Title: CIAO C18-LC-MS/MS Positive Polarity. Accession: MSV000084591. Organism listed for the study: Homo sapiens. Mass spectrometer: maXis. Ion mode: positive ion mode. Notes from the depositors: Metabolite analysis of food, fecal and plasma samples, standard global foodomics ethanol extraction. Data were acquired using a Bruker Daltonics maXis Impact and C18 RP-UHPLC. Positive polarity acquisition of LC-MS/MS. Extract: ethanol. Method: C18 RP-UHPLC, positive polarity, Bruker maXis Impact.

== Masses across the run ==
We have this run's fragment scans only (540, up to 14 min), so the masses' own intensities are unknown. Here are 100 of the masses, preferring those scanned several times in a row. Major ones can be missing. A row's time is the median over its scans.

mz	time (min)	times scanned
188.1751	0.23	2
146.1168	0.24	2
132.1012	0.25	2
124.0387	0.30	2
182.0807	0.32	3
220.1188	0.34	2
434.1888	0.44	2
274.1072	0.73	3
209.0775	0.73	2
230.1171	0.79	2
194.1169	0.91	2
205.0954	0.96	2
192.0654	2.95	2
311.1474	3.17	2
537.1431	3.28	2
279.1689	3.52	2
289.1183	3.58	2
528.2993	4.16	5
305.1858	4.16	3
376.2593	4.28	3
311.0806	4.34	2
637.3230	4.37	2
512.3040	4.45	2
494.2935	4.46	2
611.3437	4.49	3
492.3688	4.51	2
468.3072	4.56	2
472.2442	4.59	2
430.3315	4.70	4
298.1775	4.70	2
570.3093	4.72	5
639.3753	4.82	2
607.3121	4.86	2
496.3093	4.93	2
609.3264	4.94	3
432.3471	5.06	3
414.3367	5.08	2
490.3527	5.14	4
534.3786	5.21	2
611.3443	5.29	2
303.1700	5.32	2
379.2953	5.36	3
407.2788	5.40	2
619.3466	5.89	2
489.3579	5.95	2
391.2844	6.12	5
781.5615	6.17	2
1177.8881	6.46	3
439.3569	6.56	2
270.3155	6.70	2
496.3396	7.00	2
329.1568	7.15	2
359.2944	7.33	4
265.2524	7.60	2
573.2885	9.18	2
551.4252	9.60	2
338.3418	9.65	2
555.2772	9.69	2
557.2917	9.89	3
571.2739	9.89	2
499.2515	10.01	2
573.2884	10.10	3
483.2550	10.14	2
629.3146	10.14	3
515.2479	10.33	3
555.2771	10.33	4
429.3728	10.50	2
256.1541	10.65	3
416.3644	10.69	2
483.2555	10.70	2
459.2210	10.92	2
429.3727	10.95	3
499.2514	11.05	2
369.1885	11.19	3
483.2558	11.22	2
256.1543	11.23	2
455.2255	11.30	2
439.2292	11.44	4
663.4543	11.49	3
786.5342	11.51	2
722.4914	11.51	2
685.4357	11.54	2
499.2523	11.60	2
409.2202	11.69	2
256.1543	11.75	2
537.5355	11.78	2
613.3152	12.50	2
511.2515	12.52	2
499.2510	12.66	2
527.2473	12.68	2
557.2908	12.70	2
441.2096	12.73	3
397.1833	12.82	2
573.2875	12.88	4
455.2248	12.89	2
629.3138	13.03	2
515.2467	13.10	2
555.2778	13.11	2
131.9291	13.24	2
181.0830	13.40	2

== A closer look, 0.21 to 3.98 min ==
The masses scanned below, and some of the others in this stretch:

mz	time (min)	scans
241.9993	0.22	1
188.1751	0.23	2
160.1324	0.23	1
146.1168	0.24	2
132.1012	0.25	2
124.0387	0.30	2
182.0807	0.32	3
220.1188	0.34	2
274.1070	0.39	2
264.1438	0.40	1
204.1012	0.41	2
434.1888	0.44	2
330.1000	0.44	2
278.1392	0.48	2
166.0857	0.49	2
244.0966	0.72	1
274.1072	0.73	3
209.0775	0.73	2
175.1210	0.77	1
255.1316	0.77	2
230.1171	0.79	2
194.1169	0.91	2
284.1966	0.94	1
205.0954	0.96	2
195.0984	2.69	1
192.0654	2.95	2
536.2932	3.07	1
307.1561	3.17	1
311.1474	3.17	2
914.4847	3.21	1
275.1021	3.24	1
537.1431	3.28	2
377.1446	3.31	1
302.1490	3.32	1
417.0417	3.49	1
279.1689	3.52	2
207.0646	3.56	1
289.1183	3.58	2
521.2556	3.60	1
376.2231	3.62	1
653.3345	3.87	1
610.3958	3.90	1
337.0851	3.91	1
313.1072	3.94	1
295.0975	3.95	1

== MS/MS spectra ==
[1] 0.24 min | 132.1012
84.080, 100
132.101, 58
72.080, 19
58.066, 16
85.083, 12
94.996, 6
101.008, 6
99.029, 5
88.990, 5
C6H14NO2+; most likely C6H13NO2 as [M+H]+. No structure assigned.
Possible structures for C6H13NO2 [M+H]+ (probability):
4-(2-Hydroxyethyl)morpholine, OCCN1CCOCC1 12%
not listed 88%
Fragment ions:
72.080: C4H10N+
84.080: C5H10N+
132.101: C6H14NO2+ precursor

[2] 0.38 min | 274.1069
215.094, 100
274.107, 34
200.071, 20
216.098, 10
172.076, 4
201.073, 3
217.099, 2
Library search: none. Ranked ion formulas (unconfirmed): C15H16NO4+, score 0.90. If right, neutral C15H15NO4, [M+H]+.

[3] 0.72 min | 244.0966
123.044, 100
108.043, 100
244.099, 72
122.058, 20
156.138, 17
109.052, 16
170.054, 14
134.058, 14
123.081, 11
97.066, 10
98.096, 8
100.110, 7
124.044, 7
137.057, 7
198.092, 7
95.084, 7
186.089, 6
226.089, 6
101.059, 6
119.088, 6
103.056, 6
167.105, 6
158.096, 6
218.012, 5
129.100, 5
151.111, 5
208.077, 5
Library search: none. Ranked ion formulas (unconfirmed): C14H14NO3+, score 0.92. If right, neutral C14H13NO3, [M+H]+. Under C14H14NO3+: assigned product ions: 158.096 C11H12N+, 108.043 C6H6NO+, 101.059 C5H9O2+.

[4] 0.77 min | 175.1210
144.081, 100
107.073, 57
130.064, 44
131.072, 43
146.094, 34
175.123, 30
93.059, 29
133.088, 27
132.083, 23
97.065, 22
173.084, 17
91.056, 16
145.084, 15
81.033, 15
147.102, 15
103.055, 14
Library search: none. Formula: undetermined. Losses from the precursor: C2H7N to 130.064. Low-mass fragments fit 144.081 C10H10N+.

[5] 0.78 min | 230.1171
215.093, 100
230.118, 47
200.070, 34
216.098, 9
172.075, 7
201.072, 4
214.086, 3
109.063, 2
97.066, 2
C14H16NO2+; most likely C14H15NO2 as [M+H]+. No structure assigned.
Fragment ions:
172.075: C11H10NO+
200.070: C12H10NO2+
215.093: C13H13NO2+•
230.118: C14H16NO2+ precursor

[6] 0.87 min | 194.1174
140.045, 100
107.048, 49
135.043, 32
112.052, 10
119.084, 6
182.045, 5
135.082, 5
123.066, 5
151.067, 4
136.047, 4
Composition C11H16NO2+; not identified further. Some main peaks are unassigned, so the spectrum may be mixed.

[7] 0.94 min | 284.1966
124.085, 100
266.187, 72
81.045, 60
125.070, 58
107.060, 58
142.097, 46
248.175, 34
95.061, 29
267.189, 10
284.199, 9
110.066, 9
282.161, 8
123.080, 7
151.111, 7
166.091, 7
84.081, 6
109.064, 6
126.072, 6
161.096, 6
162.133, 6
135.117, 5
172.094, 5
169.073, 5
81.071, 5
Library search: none. Formula: undetermined. Losses from the precursor: 2 H2O to 248.175. Low-mass fragments fit 151.111 C10H15O+, 109.064 C7H9O+, 107.060 C6H7N2+, 81.045 C4H5N2+.

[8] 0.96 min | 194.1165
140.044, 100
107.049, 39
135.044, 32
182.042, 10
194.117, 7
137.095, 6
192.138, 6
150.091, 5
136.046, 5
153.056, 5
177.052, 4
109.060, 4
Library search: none. Formula: undetermined. Losses from the precursor: C3H9N to 135.044. Low-mass fragments fit 107.049 C7H7O+.

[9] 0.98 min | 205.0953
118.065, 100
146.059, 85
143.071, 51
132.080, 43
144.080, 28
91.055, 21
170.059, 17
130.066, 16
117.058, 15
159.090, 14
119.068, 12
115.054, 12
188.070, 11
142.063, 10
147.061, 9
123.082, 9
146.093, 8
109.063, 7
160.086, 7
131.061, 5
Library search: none. Formula: undetermined. Losses from the precursor: CH2O2 to 159.090. Low-mass fragments fit 160.086 C9H10N3+, 144.080 C10H10N+, 132.080 C9H10N+, 118.065 C8H8N+, 115.054 C9H7+.

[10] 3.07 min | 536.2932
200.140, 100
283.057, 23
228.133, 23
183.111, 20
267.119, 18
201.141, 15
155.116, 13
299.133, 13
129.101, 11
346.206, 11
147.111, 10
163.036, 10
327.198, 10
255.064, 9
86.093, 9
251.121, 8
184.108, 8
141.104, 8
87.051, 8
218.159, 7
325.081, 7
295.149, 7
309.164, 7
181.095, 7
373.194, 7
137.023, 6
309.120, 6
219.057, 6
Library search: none. Formula: undetermined.

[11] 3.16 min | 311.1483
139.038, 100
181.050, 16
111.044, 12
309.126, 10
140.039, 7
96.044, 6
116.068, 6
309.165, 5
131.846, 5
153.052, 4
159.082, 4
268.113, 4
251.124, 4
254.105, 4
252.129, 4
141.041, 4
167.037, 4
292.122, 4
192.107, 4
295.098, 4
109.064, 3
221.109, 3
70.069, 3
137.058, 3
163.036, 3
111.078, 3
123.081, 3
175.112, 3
Ion formula probably C16H23O6+.
Fragment ions:
111.044: C6H7O2+
139.038: C7H7O3+

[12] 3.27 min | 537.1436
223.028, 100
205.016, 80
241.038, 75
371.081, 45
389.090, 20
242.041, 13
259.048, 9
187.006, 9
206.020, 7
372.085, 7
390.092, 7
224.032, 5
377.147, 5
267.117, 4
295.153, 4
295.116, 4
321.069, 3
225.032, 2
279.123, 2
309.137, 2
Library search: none. Ranked ion formulas (unconfirmed): C26H25N4O7S+, score 0.10.

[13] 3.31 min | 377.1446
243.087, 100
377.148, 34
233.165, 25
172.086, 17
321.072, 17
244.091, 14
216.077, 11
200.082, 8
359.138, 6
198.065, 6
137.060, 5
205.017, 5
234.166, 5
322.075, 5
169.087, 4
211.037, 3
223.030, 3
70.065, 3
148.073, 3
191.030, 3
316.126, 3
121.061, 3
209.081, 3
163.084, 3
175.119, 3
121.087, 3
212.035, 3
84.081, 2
[M+H]+ of C17H20N4O6, probably Riboflavin, Cc1cc2nc3c(=O)[nH]c(=O)nc-3n(CC(O)C(O)C(O)CO)c2cc1C. Likely class: Pteridines and derivatives.
Possible structures for C17H20N4O6 [M+H]+ (probability):
Riboflavin, Cc1cc2nc3c(=O)[nH]c(=O)nc-3n(CC(O)C(O)C(O)CO)c2cc1C 88%
not listed 12%
Fragment ions:
172.086: C10H10N3+
198.065: C11H8N3O+
216.077: C13H12O3+•
243.087: C12H11N4O2+ (piece *n1c2nc(=O)[nH]c(=O)c-2nc2cc(C)c(C)cc21)
377.148: C17H21N4O6+ precursor

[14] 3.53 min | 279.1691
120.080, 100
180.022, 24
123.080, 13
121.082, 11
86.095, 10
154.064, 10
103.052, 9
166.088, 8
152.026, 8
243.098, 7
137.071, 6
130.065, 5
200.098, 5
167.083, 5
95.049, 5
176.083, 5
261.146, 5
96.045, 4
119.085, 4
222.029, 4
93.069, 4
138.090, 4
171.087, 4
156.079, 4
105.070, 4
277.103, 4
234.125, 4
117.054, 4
Tentatively 2-[[(2S)-2-amino-3-phenylpropanoyl]amino]hexanoic acid, CCCCC(NC(=O)C(N)Cc1ccccc1)C(=O)O or a related isomer (C15H22N2O3, [M+H]+). Likely class: Carboxylic acids and derivatives. This scan alone may not settle the call.
Fragment ions:
86.095: C5H12N+
93.069: C7H9+
95.049: C6H7O+
96.045: C5H6NO+
119.085: C9H11+
120.080: C8H10N+
130.065: C9H8N+

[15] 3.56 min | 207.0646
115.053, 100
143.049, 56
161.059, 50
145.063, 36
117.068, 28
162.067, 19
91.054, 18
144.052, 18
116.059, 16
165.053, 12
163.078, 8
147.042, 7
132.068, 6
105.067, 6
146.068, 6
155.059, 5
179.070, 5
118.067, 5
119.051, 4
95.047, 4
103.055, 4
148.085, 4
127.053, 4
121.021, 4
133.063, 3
Composition C11H11O4+; not identified further.
Fragment ions:
91.054: C7H7+
115.053: C9H7+
117.068: C9H9+
143.049: C10H7O+
145.063: C10H9O+
161.059: C10H9O2+
162.067: C10H10O2+•
165.053: C9H9O3+
179.070: C10H11O3+

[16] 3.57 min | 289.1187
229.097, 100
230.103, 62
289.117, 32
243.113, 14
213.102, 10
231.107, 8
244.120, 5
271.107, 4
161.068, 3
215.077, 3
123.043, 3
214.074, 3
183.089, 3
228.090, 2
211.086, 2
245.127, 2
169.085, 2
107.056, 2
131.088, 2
C15H17N2O4+; most likely C15H16N2O4 as [M+H]+. No structure assigned.
Fragment ions:
213.102: C13H13N2O+
229.097: C13H13N2O2+
230.103: C13H14N2O2+•
271.107: C15H15N2O3+
289.117: C15H17N2O4+ precursor

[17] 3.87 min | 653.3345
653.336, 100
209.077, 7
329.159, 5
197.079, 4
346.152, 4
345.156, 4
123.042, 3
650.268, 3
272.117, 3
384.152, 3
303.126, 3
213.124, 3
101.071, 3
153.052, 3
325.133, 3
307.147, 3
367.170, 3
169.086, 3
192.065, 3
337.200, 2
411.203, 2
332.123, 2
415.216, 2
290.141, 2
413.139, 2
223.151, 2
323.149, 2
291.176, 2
Ion formula probably C28H54NaO15+. This ion alone may not settle the call.

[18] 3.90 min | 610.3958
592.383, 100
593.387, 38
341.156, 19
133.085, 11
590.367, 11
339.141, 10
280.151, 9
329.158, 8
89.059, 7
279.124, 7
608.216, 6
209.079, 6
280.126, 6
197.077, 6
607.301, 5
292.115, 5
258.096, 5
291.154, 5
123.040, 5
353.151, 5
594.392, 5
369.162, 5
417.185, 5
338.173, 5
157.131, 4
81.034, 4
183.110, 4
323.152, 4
Ion formula probably C33H56NO9+. This scan alone may not settle the call.
Possible structures for C33H55NO9 [M+H]+ (probability):
CC1C2C(CC3C4CCC5CC(OC6OC(CO)C(O)C(O)C6O)CCC5(C)C4CCC32C)OC12NCC(CO)CC2O (in silico) 11%
not listed 89%
Fragment ions:
258.096: C11H16NO6+
329.158: C16H25O7+
339.141: C17H23O7+
592.383: C33H54NO8+

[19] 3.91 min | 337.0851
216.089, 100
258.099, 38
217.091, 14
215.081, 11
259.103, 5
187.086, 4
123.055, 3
C15H17N2O5S+; most likely C15H16N2O5S as [M+H]+. No structure assigned. Likely class: Benzene and substituted derivatives.
Possible structures for C15H16N2O5S [M+H]+ (probability):
CC(=O)Nc1ccc(NS(C)(=O)=O)c(Oc2ccc(O)cc2)c1 30%
not listed 70%
Fragment ions:
187.086: C11H11N2O+
215.081: C12H11N2O2+
216.089: C12H12N2O2+•
258.099: C14H14N2O3+•

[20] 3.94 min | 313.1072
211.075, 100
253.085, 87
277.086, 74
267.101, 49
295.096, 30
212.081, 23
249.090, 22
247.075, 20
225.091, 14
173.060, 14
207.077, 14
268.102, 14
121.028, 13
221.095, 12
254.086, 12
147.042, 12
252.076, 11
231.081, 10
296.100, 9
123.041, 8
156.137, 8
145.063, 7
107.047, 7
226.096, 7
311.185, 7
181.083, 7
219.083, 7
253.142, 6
Composition C18H17O5+; not identified further.
Fragment ions:
121.028: C7H5O2+
145.063: C10H9O+
173.060: C11H9O2+
211.075: C14H11O2+
221.095: C16H13O+
225.091: C15H13O2+
247.075: C17H11O2+
249.090: C17H13O2+
253.085: C16H13O3+
267.101: C17H15O3+
277.086: C18H13O3+
295.096: C18H15O4+

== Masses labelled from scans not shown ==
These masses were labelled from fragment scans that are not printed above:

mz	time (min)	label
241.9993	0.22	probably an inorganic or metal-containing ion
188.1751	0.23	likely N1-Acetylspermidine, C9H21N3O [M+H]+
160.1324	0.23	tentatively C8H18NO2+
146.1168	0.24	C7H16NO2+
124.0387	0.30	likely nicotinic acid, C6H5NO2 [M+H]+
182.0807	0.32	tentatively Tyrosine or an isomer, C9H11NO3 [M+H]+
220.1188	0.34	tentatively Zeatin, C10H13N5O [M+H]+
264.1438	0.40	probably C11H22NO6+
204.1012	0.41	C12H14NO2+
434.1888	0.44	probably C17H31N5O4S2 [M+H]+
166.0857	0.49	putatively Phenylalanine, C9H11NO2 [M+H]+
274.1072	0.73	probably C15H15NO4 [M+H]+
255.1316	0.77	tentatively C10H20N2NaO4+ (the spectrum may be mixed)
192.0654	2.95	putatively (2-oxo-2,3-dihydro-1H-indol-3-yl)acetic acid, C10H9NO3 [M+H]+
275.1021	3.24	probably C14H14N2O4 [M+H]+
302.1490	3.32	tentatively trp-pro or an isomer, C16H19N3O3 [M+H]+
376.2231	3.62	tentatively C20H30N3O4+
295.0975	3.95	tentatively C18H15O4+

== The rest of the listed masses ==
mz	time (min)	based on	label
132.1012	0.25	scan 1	probably C6H13NO2 [M+H]+
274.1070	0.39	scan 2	unassigned
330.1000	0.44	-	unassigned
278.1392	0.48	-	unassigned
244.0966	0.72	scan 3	unassigned
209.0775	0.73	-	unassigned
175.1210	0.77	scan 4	unassigned
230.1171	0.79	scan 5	probably C14H15NO2 [M+H]+
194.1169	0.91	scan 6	probably C11H16NO2+ (the spectrum may be mixed)
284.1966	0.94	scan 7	unassigned
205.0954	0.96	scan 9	unassigned
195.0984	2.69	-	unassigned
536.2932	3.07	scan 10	unassigned
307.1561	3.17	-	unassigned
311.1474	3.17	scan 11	tentatively C16H23O6+
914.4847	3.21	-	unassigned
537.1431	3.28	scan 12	unassigned
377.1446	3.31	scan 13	likely Riboflavin, C17H20N4O6 [M+H]+
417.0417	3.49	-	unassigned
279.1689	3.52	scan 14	tentatively 2-[[(2S)-2-amino-3-phenylpropanoyl]amino]hexanoic acid or an isomer, C15H22N2O3 [M+H]+
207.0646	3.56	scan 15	C11H11O4+
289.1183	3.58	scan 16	probably C15H16N2O4 [M+H]+
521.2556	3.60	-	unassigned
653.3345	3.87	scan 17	tentatively C28H54NaO15+
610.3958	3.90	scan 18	tentatively C33H56NO9+
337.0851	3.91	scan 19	probably C15H16N2O5S [M+H]+
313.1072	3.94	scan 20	C18H17O5+